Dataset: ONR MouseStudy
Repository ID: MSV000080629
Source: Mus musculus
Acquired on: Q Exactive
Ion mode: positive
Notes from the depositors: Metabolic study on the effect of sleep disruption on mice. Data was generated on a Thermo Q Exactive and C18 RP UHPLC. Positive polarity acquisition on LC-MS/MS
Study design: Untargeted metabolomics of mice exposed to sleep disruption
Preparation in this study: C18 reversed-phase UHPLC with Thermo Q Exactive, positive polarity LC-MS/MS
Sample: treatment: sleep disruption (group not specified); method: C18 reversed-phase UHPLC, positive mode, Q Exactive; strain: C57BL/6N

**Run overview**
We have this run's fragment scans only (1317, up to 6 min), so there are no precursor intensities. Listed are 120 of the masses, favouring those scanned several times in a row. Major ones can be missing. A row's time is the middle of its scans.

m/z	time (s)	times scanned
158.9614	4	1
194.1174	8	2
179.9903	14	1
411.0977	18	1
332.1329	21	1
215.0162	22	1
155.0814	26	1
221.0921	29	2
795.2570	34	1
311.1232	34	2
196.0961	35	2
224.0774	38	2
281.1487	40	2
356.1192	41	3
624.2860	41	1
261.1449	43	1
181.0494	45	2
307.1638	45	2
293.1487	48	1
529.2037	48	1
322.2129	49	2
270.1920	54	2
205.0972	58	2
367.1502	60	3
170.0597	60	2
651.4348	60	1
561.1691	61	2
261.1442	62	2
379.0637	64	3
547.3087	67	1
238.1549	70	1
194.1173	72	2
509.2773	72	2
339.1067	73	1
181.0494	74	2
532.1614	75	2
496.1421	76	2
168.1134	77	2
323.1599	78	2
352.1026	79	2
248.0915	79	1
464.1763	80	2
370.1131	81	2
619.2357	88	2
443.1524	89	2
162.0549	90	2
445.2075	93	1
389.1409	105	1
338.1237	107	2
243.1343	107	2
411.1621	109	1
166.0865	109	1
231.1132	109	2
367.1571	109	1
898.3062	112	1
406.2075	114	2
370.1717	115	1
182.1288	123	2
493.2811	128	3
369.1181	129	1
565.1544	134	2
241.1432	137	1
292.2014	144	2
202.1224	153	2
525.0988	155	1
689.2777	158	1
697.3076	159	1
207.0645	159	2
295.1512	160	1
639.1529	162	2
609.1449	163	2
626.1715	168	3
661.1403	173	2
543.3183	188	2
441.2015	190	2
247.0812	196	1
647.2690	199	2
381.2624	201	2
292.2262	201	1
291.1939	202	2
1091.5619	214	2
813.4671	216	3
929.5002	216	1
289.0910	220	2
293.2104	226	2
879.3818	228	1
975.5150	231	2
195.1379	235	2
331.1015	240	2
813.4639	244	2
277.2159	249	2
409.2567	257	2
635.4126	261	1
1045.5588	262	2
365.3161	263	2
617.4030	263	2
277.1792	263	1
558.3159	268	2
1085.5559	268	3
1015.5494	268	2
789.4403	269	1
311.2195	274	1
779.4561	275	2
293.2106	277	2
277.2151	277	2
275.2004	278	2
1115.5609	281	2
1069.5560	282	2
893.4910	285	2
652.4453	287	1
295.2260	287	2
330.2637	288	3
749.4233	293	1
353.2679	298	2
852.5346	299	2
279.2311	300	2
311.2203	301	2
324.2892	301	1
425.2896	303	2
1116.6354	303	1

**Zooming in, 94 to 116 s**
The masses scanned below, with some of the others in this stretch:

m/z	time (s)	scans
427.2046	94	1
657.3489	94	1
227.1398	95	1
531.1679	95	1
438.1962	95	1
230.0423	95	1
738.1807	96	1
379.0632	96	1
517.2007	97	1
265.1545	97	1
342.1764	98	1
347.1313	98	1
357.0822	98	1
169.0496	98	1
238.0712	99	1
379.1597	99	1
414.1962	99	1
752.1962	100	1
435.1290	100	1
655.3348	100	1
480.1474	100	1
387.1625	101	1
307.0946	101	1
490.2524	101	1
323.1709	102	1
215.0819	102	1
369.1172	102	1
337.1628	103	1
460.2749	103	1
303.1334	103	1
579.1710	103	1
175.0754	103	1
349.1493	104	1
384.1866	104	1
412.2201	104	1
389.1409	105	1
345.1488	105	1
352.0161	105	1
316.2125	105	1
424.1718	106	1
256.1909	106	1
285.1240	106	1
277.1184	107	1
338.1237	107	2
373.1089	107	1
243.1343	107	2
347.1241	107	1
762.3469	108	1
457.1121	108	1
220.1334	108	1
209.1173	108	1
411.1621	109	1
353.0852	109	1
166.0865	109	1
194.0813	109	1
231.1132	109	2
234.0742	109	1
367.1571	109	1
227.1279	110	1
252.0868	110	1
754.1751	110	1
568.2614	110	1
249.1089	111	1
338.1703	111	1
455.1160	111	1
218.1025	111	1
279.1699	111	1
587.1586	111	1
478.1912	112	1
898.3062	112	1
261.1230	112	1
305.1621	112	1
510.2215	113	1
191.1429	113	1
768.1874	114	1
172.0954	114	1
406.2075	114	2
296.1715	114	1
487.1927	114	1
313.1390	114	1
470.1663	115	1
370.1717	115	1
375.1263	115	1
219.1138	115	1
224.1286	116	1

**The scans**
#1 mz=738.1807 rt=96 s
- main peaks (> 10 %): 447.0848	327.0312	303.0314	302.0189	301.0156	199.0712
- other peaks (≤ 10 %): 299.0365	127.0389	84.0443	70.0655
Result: The ion is best explained as C20H41N3O24P+.
Fragment ions: m/z 70.0655 C4H8N+; m/z 84.0443 C4H6NO+; m/z 127.0389 C6H7O3+; m/z 199.0712 C8H11N2O4+

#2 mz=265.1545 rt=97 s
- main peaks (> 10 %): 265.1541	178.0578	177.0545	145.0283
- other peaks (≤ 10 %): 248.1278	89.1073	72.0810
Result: Putatively Feruloylputrescine (C14H20N2O3, [M+H]+): COc1cc(C=CC(=O)NCCCCN)ccc1O. (Phenylpropanoids and polyketides > Cinnamic acids and derivatives).
Fragment ions: m/z 72.0810 C4H10N+; m/z 89.1073 C4H13N2+; m/z 145.0283 C9H5O2+; m/z 177.0545 C10H9O3+ feruloyl acylium; m/z 248.1278 C14H18NO3+ (loss of NH3); m/z 265.1541 C14H21N2O3+ (precursor)

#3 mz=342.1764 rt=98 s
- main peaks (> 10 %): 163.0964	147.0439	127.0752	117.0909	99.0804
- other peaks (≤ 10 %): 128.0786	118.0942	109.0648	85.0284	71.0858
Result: Ion C13H28NO9+, likely [M+NH4]+ of C13H24O9; structure open. (p = 0.97). Class: Fatty Acyls.
Fragment ions: m/z 85.0284 C4H5O2+; m/z 99.0804 C6H11O+; m/z 109.0648 C7H9O+; m/z 117.0909 C6H13O2+; m/z 127.0752 C7H11O2+; m/z 147.0439 C9H7O2+; m/z 163.0964 C7H15O4+

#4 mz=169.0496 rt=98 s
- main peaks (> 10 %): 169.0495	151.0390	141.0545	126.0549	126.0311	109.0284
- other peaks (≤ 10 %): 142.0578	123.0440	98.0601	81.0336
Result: Ion C8H9O4+, likely [M+H]+ of C8H8O4; structure open. (p = 0.81).
Fragment ions: m/z 81.0336 C5H5O+ (loss of C3H4O3); m/z 109.0284 C6H5O2+ (loss of C2H4O2); m/z 123.0440 C7H7O2+ (loss of CH2O2); m/z 126.0311 C6H6O3+•; m/z 141.0545 C7H9O3+ (loss of CO); m/z 151.0390 C8H7O3+ (loss of H2O); m/z 169.0495 C8H9O4+ (precursor)

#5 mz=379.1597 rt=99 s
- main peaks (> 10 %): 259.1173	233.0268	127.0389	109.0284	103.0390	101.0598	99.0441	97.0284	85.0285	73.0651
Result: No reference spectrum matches. No confident formula. Fragments with one fitting formula: 103.0390 C4H7O3+, 85.0285 C4H5O2+, 73.0651 C4H9O+.

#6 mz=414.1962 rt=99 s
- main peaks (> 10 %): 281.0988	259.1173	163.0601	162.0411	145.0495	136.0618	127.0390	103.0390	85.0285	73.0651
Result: Ion C16H32NO11+, likely [M+NH4]+ of C16H28O11; structure open. (p = 0.96).
Fragment ions: m/z 73.0651 C4H9O+; m/z 85.0285 C4H5O2+; m/z 103.0390 C4H7O3+; m/z 127.0390 C6H7O3+; m/z 145.0495 C6H9O4+; m/z 163.0601 C6H11O5+

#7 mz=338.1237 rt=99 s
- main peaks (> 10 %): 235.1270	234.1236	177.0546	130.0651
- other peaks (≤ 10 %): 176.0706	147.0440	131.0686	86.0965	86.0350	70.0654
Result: Ion C16H20NO7+, likely [M+H]+ of C16H19NO7; structure open. A better scan would help confirm this. (p = 0.75).
Fragment ions: m/z 130.0651 C9H8N+; m/z 176.0706 C10H10NO2+; m/z 177.0546 C10H9O3+; m/z 234.1236 C14H18O3+•
Ranked candidates for C16H19NO7 [M+H]+: 1-DL-(Indole-3-acetyl)-myo-inositol, O=C(Cc1c[nH]c2ccccc12)OC1C(O)C(O)C(O)C(O)C1O: 20%; Iaa-glucose, O=C(Cc1c[nH]c2ccccc12)OC1OC(CO)C(O)C(O)C1O: 8%; something else: 72%

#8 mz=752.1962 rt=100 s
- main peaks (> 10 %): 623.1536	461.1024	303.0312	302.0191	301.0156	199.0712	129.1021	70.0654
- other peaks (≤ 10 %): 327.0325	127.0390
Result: Formula only (level 4): ion C21H43N3O24P+; adduct uncertain.
Fragment ions: m/z 70.0654 C4H8N+; m/z 127.0390 C6H7O3+; m/z 129.1021 C6H13N2O+; m/z 199.0712 C8H11N2O4+; m/z 623.1536 C16H36N2O21P+

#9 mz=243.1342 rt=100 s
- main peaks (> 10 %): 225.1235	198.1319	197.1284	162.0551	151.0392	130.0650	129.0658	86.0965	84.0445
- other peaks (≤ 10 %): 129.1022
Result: Ion C11H19N2O4+, likely [M+H]+ of C11H18N2O4; structure open. (p = 0.80). Class: Carboxylic acids and derivatives.
Fragment ions: m/z 84.0445 C4H6NO+; m/z 86.0965 C5H12N+; m/z 129.0658 C5H9N2O2+; m/z 129.1022 C6H13N2O+; m/z 130.0650 C9H8N+; m/z 151.0392 C8H7O3+; m/z 162.0551 C9H8NO2+; m/z 197.1284 C10H17N2O2+ (loss of CH2O2); m/z 225.1235 C11H17N2O3+ (loss of H2O)
Ranked candidates for C11H18N2O4 [M+H]+: 3-(5-butan-2-yl-3,6-dioxopiperazin-2-yl)propanoic acid, CCC(C)C1NC(=O)C(CCC(=O)O)NC1=O: 7%; PyroglutamylIsoleucine, CCC(C)C(NC(=O)C1CCC(=O)N1)C(=O)O: 6%; Pyroglutamylleucine, CC(C)CC(NC(=O)C1CCC(=O)N1)C(=O)O: 5%; something else: 82%

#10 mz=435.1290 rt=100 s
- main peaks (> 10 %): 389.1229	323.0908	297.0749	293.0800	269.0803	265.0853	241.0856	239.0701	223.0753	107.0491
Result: Comes out with scan 6, and the two masses fit one molecule, C16H28O11, as [M+NH4]+ there and [M+K]+ here. Going by this scan only: Ion C21H23O10+, likely [M+H]+ of C21H22O10; structure open. (p = 0.96).
Fragment ions: m/z 107.0491 C7H7O+; m/z 223.0753 C15H11O2+; m/z 239.0701 C15H11O3+; m/z 241.0856 C15H13O3+; m/z 265.0853 C17H13O3+; m/z 269.0803 C16H13O4+; m/z 293.0800 C18H13O4+; m/z 297.0749 C17H13O5+; m/z 323.0908 C19H15O5+; m/z 389.1229 C20H21O8+ (loss of CH2O2)
Ranked candidates for C21H22O10 [M+H]+: O=C1c2ccc(O)c(C3OC(CO)C(O)C(O)C3O)c2OC1(O)Cc1ccc(O)cc1: 24%; something else: 76%

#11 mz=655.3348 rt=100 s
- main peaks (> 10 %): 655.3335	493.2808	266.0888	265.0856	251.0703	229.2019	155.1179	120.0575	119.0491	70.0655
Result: Ion C34H47N4O9+, likely [M+H]+ of C34H46N4O9; structure open. (p = 0.86).
Fragment ions: m/z 70.0655 C4H8N+; m/z 119.0491 C8H7O+; m/z 120.0575 C8H8O+•; m/z 155.1179 C8H15N2O+; m/z 229.2019 C11H25N4O+; m/z 251.0703 C16H11O3+; m/z 265.0856 C17H13O3+; m/z 493.2808 C28H37N4O4+; m/z 655.3335 C34H47N4O9+ (precursor)

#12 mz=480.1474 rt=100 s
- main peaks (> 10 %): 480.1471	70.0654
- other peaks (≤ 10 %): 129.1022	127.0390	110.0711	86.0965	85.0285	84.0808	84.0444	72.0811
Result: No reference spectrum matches. No confident formula. Fragments with one fitting formula: 86.0965 C5H12N+, 85.0285 C4H5O2+, 84.0808 C5H10N+, 84.0444 C4H6NO+, 72.0811 C4H10N+, 70.0654 C4H8N+.

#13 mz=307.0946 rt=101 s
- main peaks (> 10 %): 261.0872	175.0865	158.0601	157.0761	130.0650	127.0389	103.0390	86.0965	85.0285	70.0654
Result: Ion C14H15N2O6+, likely [M+H]+ of C14H14N2O6; structure open. (p = 0.72).
Fragment ions: m/z 70.0654 C4H8N+; m/z 85.0285 C4H5O2+; m/z 103.0390 C4H7O3+; m/z 127.0389 C6H7O3+; m/z 130.0650 C9H8N+; m/z 157.0761 C10H9N2+; m/z 158.0601 C10H8NO+; m/z 175.0865 C10H11N2O+; m/z 261.0872 C13H13N2O4+ (loss of CH2O2)

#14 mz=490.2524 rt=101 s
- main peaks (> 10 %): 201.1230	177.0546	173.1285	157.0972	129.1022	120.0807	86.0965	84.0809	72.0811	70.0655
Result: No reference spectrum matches. No confident formula. Fragments with one fitting formula: 120.0807 C8H10N+, 86.0965 C5H12N+, 84.0809 C5H10N+, 72.0811 C4H10N+, 70.0655 C4H8N+.

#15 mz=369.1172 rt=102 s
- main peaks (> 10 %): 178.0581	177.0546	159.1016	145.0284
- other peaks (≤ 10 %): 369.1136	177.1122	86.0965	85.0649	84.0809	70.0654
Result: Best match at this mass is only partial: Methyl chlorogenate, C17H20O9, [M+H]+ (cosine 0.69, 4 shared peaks). No confident formula. Fragments with one fitting formula: 86.0965 C5H12N+, 84.0809 C5H10N+, 70.0654 C4H8N+.

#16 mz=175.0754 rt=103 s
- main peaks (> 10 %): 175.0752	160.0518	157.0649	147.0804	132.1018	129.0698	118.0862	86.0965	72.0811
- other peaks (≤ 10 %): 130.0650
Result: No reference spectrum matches. No confident formula. Precursor loses H2O to 157.0649, CO to 147.0804, CH2O2 to 129.0698. Fragments with one fitting formula: 130.0650 C9H8N+, 129.0698 C10H9+, 86.0965 C5H12N+, 72.0811 C4H10N+.

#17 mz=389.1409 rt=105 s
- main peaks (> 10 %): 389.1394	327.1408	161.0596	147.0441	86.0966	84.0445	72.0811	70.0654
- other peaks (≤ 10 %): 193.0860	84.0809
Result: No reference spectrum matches. No confident formula. Fragments with one fitting formula: 86.0966 C5H12N+, 84.0809 C5H10N+, 84.0445 C4H6NO+, 72.0811 C4H10N+, 70.0654 C4H8N+.

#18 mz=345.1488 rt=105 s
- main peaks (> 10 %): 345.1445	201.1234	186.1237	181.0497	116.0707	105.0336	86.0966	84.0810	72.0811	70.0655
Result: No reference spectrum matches. No confident formula. Fragments with one fitting formula: 116.0707 C5H10NO2+, 86.0966 C5H12N+, 84.0810 C5H10N+, 72.0811 C4H10N+, 70.0655 C4H8N+.

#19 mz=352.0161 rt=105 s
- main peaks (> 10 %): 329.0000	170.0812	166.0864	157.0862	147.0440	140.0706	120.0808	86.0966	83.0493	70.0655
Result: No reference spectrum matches. No confident formula. Fragments with one fitting formula: 120.0808 C8H10N+, 86.0966 C5H12N+, 70.0655 C4H8N+.

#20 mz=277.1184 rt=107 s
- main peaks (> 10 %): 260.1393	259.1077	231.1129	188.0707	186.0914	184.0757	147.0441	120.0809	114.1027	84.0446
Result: Ion C14H17N2O4+, likely [M+H]+ of C14H16N2O4; structure open. (p = 0.90). Class: Carboxylic acids and derivatives.
Fragment ions: m/z 84.0446 C4H6NO+; m/z 120.0809 C8H10N+; m/z 147.0441 C9H7O2+; m/z 184.0757 C12H10NO+ (loss of C2H7NO3); m/z 186.0914 C12H12NO+ (loss of C2H5NO3); m/z 188.0707 C11H10NO2+ (loss of C3H7NO2); m/z 231.1129 C13H15N2O2+ (loss of CH2O2); m/z 259.1077 C14H15N2O3+ (loss of H2O)
Ranked candidates for C14H16N2O4 [M+H]+: 3-(5-benzyl-3,6-dioxopiperazin-2-yl)propanoic acid, O=C(O)CCC1NC(=O)C(Cc2ccccc2)NC1=O: 19%; something else: 81%

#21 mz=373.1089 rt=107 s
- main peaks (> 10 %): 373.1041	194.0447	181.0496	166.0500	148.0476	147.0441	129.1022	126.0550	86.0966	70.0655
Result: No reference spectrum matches. Formula candidates: C12H25N2O7S2+, score 0.11. Fragments with one fitting formula: 86.0966 C5H12N+, 70.0655 C4H8N+.

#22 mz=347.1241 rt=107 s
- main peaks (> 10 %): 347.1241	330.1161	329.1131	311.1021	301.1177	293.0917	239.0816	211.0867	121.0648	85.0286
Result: Ion C17H19N2O6+, likely [M+H]+ of C17H18N2O6; structure open. (p = 0.92). Class: Harmala alkaloids.
Fragment ions: m/z 85.0286 C4H5O2+; m/z 121.0648 C8H9O+; m/z 211.0867 C13H11N2O+; m/z 239.0816 C14H11N2O2+; m/z 293.0917 C17H13N2O3+ (loss of 3 H2O); m/z 301.1177 C16H17N2O4+ (loss of CH2O2); m/z 311.1021 C17H15N2O4+ (loss of 2 H2O); m/z 329.1131 C17H17N2O5+ (loss of H2O); m/z 347.1241 C17H19N2O6+ (precursor)
Ranked candidates for C17H18N2O6 [M+H]+: O=C(O)c1cc2c([nH]c3ccccc32)c(C(O)CC(O)C(O)CO)n1 (in silico): 13%; O=C(O)C(O)CC(O)C(O)C(O)c1nccc2c1[nH]c1ccccc12 (in silico): 4%; something else: 83%

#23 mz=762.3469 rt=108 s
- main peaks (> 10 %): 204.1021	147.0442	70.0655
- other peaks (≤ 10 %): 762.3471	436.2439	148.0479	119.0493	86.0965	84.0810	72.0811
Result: Ion C37H52N3O14+, likely [M+H]+ of C37H51N3O14; structure open. (p = 0.84).
Fragment ions: m/z 70.0655 C4H8N+; m/z 72.0811 C4H10N+; m/z 119.0493 C8H7O+; m/z 147.0442 C9H7O2+; m/z 204.1021 C12H14NO2+; m/z 436.2439 C22H34N3O6+; m/z 762.3471 C37H52N3O14+ (precursor)
Ranked candidates for C37H51N3O14 [M+H]+: O=C(C=Cc1ccc(OC2OC(CO)C(O)C(O)C2O)cc1)NCCCCNCCCNC(=O)C=Cc1ccc(OC2OC(CO)C(O)C(O)C2O)cc1 (in silico): 13%; something else: 87%

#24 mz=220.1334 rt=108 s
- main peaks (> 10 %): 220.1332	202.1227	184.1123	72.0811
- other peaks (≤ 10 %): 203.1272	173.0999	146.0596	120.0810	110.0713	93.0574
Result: Ion C13H18NO2+, likely [M+H]+ of C13H17NO2; structure open. (p = 0.82).
Fragment ions: m/z 72.0811 C4H10N+; m/z 93.0574 C6H7N+•; m/z 120.0810 C8H10N+; m/z 146.0596 C9H8NO+ (loss of C4H10O); m/z 184.1123 C13H14N+ (loss of 2 H2O); m/z 202.1227 C13H16NO+ (loss of H2O); m/z 220.1332 C13H18NO2+ (precursor)

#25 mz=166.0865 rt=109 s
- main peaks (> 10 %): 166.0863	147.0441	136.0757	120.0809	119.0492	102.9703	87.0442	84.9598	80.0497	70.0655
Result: Best ion formula, uncertain: C9H12NO2+.

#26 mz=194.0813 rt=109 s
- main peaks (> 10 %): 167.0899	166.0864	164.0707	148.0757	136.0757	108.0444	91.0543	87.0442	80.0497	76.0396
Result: Ion C10H12NO3+, likely [M+H]+ of C10H11NO3; structure open. (p = 0.83).
Fragment ions: m/z 76.0396 C2H6NO2+; m/z 80.0497 C5H6N+; m/z 87.0442 C4H7O2+; m/z 91.0543 C7H7+; m/z 108.0444 C6H6NO+ (loss of C4H6O2); m/z 136.0757 C8H10NO+ (loss of C2H2O2); m/z 148.0757 C9H10NO+ (loss of CH2O2); m/z 164.0707 C9H10NO2+ (loss of CH2O); m/z 166.0864 C9H12NO2+ (loss of CO)
Ranked candidates for C10H11NO3 [M+H]+: Phenylacetylglycine, O=C(O)CNC(=O)Cc1ccccc1: 28%; something else: 72%

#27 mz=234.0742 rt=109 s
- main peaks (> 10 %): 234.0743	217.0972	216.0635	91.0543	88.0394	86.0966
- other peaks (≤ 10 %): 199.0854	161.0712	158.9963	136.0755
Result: Best ion formula, uncertain: C10H13NNaO4+. This spectrum alone may not be enough to confirm it. (p = 0.58).
Fragment ions: m/z 88.0394 C3H6NO2+; m/z 91.0543 C7H7+; m/z 136.0755 C8H10NO+ (loss of C2H3NaO3); m/z 216.0635 C10H11NNaO3+ (loss of H2O); m/z 234.0743 C10H13NNaO4+ (precursor)

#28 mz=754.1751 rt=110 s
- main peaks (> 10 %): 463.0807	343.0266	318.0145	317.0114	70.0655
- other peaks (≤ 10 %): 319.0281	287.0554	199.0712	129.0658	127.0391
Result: Level 4: C20H41N3O25P+.
Fragment ions: m/z 70.0655 C4H8N+; m/z 127.0391 C6H7O3+; m/z 129.0658 C5H9N2O2+; m/z 199.0712 C8H11N2O4+; m/z 287.0554 C15H11O6+; m/z 463.0807 C9H24N2O17P+

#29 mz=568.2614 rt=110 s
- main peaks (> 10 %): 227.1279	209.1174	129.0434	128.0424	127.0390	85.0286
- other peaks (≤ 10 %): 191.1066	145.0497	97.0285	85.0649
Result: Ion C24H42NO14+, likely [M+NH4]+ of C24H38O14; structure open. (p = 0.99). Class: Fatty Acyls.
Fragment ions: m/z 85.0286 C4H5O2+; m/z 85.0649 C5H9O+; m/z 97.0285 C5H5O2+; m/z 127.0390 C6H7O3+; m/z 145.0497 C6H9O4+; m/z 191.1066 C12H15O2+; m/z 209.1174 C12H17O3+; m/z 227.1279 C12H19O4+

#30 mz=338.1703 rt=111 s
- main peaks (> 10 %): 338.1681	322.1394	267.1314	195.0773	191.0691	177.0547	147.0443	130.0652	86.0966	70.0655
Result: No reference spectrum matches. Formula candidates: C16H24N3O5+, score 0.30. Fragments with one fitting formula: 130.0652 C9H8N+, 86.0966 C5H12N+, 70.0655 C4H8N+.

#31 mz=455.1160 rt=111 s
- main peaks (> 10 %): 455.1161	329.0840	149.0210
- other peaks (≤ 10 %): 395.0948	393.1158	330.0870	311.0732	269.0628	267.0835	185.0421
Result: C18H24O12, seen as [M+Na]+. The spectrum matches Licoagroside B, Cc1occc(=O)c1OC1OC(COC(=O)CC(C)(O)CC(=O)O)C(O)C(O)C1O (MSI level 2). A positional isomer or stereoisomer could give the same spectrum. Compound class: Lipids and lipid-like molecules / Saccharolipids.
Fragment ions: m/z 149.0210 C6H6NaO3+; m/z 185.0421 C6H10NaO5+; m/z 267.0835 C11H16NaO6+; m/z 269.0628 C10H14NaO7+; m/z 311.0732 C12H16NaO8+; m/z 329.0840 C12H18NaO9+; m/z 393.1158 C17H22NaO9+ (loss of CH2O3); m/z 395.0948 C16H20NaO10+ (loss of C2H4O2); m/z 455.1161 C18H24NaO12+ (precursor)

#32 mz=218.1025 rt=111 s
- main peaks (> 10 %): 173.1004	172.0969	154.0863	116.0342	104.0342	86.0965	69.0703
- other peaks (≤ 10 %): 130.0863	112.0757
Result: Ion C9H16NO5+, likely [M+H]+ of C9H15NO5; structure open. (p = 1.00). Class: Carboxylic acids and derivatives.
Fragment ions: m/z 69.0703 C5H9+; m/z 86.0965 C5H12N+; m/z 104.0342 C3H6NO3+; m/z 112.0757 C6H10NO+; m/z 116.0342 C4H6NO3+; m/z 154.0863 C8H12NO2+ (loss of CH2O2 + H2O); m/z 172.0969 C8H14NO3+ (loss of CH2O2)
Ranked candidates for C9H15NO5 [M+H]+: 2-[(2-carboxyacetyl)amino]-3-methylpentanoic acid, CCC(C)C(NC(=O)CC(=O)O)C(=O)O (in silico): 19%; something else: 81%

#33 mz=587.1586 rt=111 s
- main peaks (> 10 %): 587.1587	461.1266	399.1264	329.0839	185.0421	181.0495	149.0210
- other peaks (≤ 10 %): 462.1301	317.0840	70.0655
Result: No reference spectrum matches. No confident formula. Fragments with one fitting formula: 70.0655 C4H8N+.

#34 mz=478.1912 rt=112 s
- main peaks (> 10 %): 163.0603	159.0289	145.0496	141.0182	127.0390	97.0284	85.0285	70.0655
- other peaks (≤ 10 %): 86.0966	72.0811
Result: Ion C20H32NO12+, likely [M+NH4]+ of C20H28O12; structure open. (p = 0.97).
Fragment ions: m/z 85.0285 C4H5O2+; m/z 97.0284 C5H5O2+; m/z 127.0390 C6H7O3+; m/z 141.0182 C6H5O4+; m/z 145.0496 C6H9O4+; m/z 159.0289 C6H7O5+; m/z 163.0603 C6H11O5+

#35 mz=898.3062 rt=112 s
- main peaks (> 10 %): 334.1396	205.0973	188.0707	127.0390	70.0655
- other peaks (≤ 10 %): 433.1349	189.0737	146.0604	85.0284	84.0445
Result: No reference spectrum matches. No confident formula. Fragments with one fitting formula: 85.0284 C4H5O2+, 84.0445 C4H6NO+, 70.0655 C4H8N+.

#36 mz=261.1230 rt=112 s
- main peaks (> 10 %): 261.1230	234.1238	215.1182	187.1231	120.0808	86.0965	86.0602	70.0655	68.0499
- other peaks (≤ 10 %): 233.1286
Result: Ion C14H17N2O3+, likely [M+H]+ of C14H16N2O3; structure open. (p = 0.92). Class: Carboxylic acids and derivatives.
Fragment ions: m/z 68.0499 C4H6N+; m/z 70.0655 C4H8N+; m/z 86.0602 C4H8NO+; m/z 86.0965 C5H12N+; m/z 120.0808 C8H10N+; m/z 187.1231 C12H15N2+ (loss of C2H2O3); m/z 215.1182 C13H15N2O+ (loss of CH2O2); m/z 233.1286 C13H17N2O2+ (loss of CO); m/z 261.1230 C14H17N2O3+ (precursor)
Ranked candidates for C14H16N2O3 [M+H]+: cyclo(Phe-4-Hyp), O=C1C(Cc2ccccc2)N=C(O)C2CC(O)CN12: 25%; cyclo(-L-Phe-D-6-Hyp), O=C1C(Cc2ccccc2)N=C(O)C2(O)CCCN12: 21%; 3S-hydroxylcyclo(S-Pro-S-Phe), O=C1NC(Cc2ccccc2)C(=O)N2C(O)CCC12: 15%; something else: 39%

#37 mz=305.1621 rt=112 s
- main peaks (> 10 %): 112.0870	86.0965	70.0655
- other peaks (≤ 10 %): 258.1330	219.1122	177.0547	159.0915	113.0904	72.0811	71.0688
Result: Best ion formula, uncertain: C15H21N4O3+. (p = 0.54).
Fragment ions: m/z 70.0655 C4H8N+; m/z 86.0965 C5H12N+; m/z 112.0870 C5H10N3+; m/z 177.0547 C10H9O3+
Ranked candidates for C15H20N4O3 [M+H]+: COc1cc(C=CC(=O)NC2CCCN2C(=N)N)ccc1O (in silico): 13%; something else: 87%

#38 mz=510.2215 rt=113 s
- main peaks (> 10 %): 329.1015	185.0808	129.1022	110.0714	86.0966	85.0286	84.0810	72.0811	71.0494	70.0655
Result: Best ion formula, uncertain: C21H36NO13+. A better scan would help confirm this. (p = 0.67).
Fragment ions: m/z 71.0494 C4H7O+; m/z 85.0286 C4H5O2+; m/z 185.0808 C9H13O4+

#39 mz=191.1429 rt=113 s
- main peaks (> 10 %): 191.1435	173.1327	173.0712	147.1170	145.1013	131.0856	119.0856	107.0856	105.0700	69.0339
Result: Composition C13H19O+; not identified further. (p = 1.00).
Fragment ions: m/z 69.0339 C4H5O+; m/z 105.0700 C8H9+ (loss of C5H10O); m/z 107.0856 C8H11+ (loss of C5H8O); m/z 119.0856 C9H11+ (loss of C4H8O); m/z 131.0856 C10H11+ (loss of C3H8O); m/z 145.1013 C11H13+ (loss of C2H6O); m/z 147.1170 C11H15+ (loss of C2H4O); m/z 173.1327 C13H17+ (loss of H2O); m/z 191.1435 C13H19O+ (precursor)

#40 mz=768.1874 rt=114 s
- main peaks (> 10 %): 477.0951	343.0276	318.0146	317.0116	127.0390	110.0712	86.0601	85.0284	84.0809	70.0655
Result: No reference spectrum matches. No confident formula. Fragments with one fitting formula: 86.0601 C4H8NO+, 85.0284 C4H5O2+, 84.0809 C5H10N+, 70.0655 C4H8N+.

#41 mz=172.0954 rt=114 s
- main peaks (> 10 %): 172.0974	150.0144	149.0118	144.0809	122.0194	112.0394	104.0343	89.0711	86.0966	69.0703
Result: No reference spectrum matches. No confident formula. Fragments with one fitting formula: 112.0394 C5H6NO2+, 104.0343 C3H6NO3+, 86.0966 C5H12N+, 69.0703 C5H9+.

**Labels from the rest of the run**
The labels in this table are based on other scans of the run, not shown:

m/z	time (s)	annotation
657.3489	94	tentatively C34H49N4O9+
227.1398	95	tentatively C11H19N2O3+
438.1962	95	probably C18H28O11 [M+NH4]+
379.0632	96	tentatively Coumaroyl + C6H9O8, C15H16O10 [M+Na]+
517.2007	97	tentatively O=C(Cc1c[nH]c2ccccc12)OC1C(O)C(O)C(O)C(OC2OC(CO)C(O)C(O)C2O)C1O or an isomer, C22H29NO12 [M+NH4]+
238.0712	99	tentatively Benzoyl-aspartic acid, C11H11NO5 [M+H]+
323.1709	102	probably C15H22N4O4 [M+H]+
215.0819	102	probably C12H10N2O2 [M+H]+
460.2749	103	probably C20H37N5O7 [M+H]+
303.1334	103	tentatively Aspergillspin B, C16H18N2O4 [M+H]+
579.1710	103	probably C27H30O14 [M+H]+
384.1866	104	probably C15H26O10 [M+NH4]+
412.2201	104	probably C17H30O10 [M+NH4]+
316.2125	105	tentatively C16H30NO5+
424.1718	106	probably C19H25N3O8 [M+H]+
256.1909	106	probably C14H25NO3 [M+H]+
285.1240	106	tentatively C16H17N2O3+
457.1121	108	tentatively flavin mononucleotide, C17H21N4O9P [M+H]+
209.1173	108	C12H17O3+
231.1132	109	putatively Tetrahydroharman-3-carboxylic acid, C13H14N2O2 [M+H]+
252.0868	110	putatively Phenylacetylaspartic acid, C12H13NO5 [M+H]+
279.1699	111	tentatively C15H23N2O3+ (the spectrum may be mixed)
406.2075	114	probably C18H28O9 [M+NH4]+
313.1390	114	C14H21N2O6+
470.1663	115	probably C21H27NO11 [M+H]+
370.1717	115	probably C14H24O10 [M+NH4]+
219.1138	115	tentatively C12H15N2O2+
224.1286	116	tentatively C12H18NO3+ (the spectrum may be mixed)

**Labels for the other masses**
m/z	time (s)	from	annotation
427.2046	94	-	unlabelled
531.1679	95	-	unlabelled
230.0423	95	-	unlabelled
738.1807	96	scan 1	C20H41N3O24P+
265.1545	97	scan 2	putatively Feruloylputrescine, C14H20N2O3 [M+H]+
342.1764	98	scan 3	probably C13H24O9 [M+NH4]+
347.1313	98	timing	probably [M+Na]+ of the molecule that gives 342.1764 (C13H24O9)
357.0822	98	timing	probably [M+H]+ of the molecule that gives 379.0632 (tentatively Coumaroyl + C6H9O8)
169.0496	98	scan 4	probably C8H8O4 [M+H]+
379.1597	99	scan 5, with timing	probably [M+H-H2O]+ of the molecule that gives 414.1962 (C16H28O11)
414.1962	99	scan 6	probably C16H28O11 [M+NH4]+
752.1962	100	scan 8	C21H43N3O24P+
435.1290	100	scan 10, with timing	probably C21H22O10 [M+H]+, though it may just be [M+K]+ of the molecule that gives 414.1962 (C16H28O11)
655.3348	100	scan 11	probably C34H46N4O9 [M+H]+
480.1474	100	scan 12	unlabelled
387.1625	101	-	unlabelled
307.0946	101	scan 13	probably C14H14N2O6 [M+H]+
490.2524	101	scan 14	unlabelled
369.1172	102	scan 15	unlabelled
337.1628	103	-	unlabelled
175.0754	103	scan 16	unlabelled
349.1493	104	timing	probably [M+H-H2O]+ of the molecule that gives 384.1866 (C15H26O10)
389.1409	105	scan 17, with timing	probably [M+Na]+ of the molecule that gives 384.1866 (C15H26O10)
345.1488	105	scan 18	unlabelled
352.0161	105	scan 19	unlabelled
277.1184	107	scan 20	probably C14H16N2O4 [M+H]+
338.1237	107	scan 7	probably C16H19NO7 [M+H]+
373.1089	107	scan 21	unlabelled
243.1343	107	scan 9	probably C11H18N2O4 [M+H]+
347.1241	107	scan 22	probably C17H18N2O6 [M+H]+
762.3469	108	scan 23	probably C37H51N3O14 [M+H]+
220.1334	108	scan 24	probably C13H17NO2 [M+H]+
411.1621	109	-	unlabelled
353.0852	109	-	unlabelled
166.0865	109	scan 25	tentatively C9H12NO2+
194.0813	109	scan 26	probably C10H11NO3 [M+H]+
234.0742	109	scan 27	tentatively C10H13NNaO4+
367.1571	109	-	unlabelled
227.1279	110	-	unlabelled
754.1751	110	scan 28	C20H41N3O25P+
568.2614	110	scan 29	probably C24H38O14 [M+NH4]+
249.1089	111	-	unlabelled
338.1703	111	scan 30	unlabelled
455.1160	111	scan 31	putatively Licoagroside B or an isomer, C18H24O12 [M+Na]+
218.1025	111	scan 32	probably C9H15NO5 [M+H]+
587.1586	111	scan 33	unlabelled
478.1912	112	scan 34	probably C20H28O12 [M+NH4]+
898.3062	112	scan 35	unlabelled
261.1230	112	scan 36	probably C14H16N2O3 [M+H]+
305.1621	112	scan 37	tentatively C15H21N4O3+
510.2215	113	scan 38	tentatively C21H36NO13+
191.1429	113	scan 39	C13H19O+
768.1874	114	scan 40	unlabelled
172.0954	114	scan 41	unlabelled
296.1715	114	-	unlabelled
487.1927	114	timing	probably [M+NH4]+ of the molecule that gives 470.1663 (C21H27NO11)
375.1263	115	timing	probably [M+Na]+ of the molecule that gives 370.1717 (C14H24O10)

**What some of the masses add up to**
- At 96 s, 2 masses probably come from one molecule, tentatively Coumaroyl + C6H9O8 (C15H16O10): 379.0632 [M+Na]+ and 357.0822 [M+H]+.
- At 98 s, 2 masses probably come from one molecule, C13H24O9: 342.1764 [M+NH4]+ and 347.1313 [M+Na]+.
- At 99 s, 2 masses probably come from one molecule, C16H28O11: 414.1962 [M+NH4]+ and 379.1597 [M+H-H2O]+.
- At 104 s, 3 masses probably come from one molecule, C15H26O10: 384.1866 [M+NH4]+, 389.1409 [M+Na]+ and 349.1493 [M+H-H2O]+.
- At 115 s, 2 masses probably come from one molecule, C21H27NO11: 470.1663 [M+H]+ and 487.1927 [M+NH4]+.
- At 115 s, 2 masses probably come from one molecule, C14H24O10: 370.1717 [M+NH4]+ and 375.1263 [M+Na]+.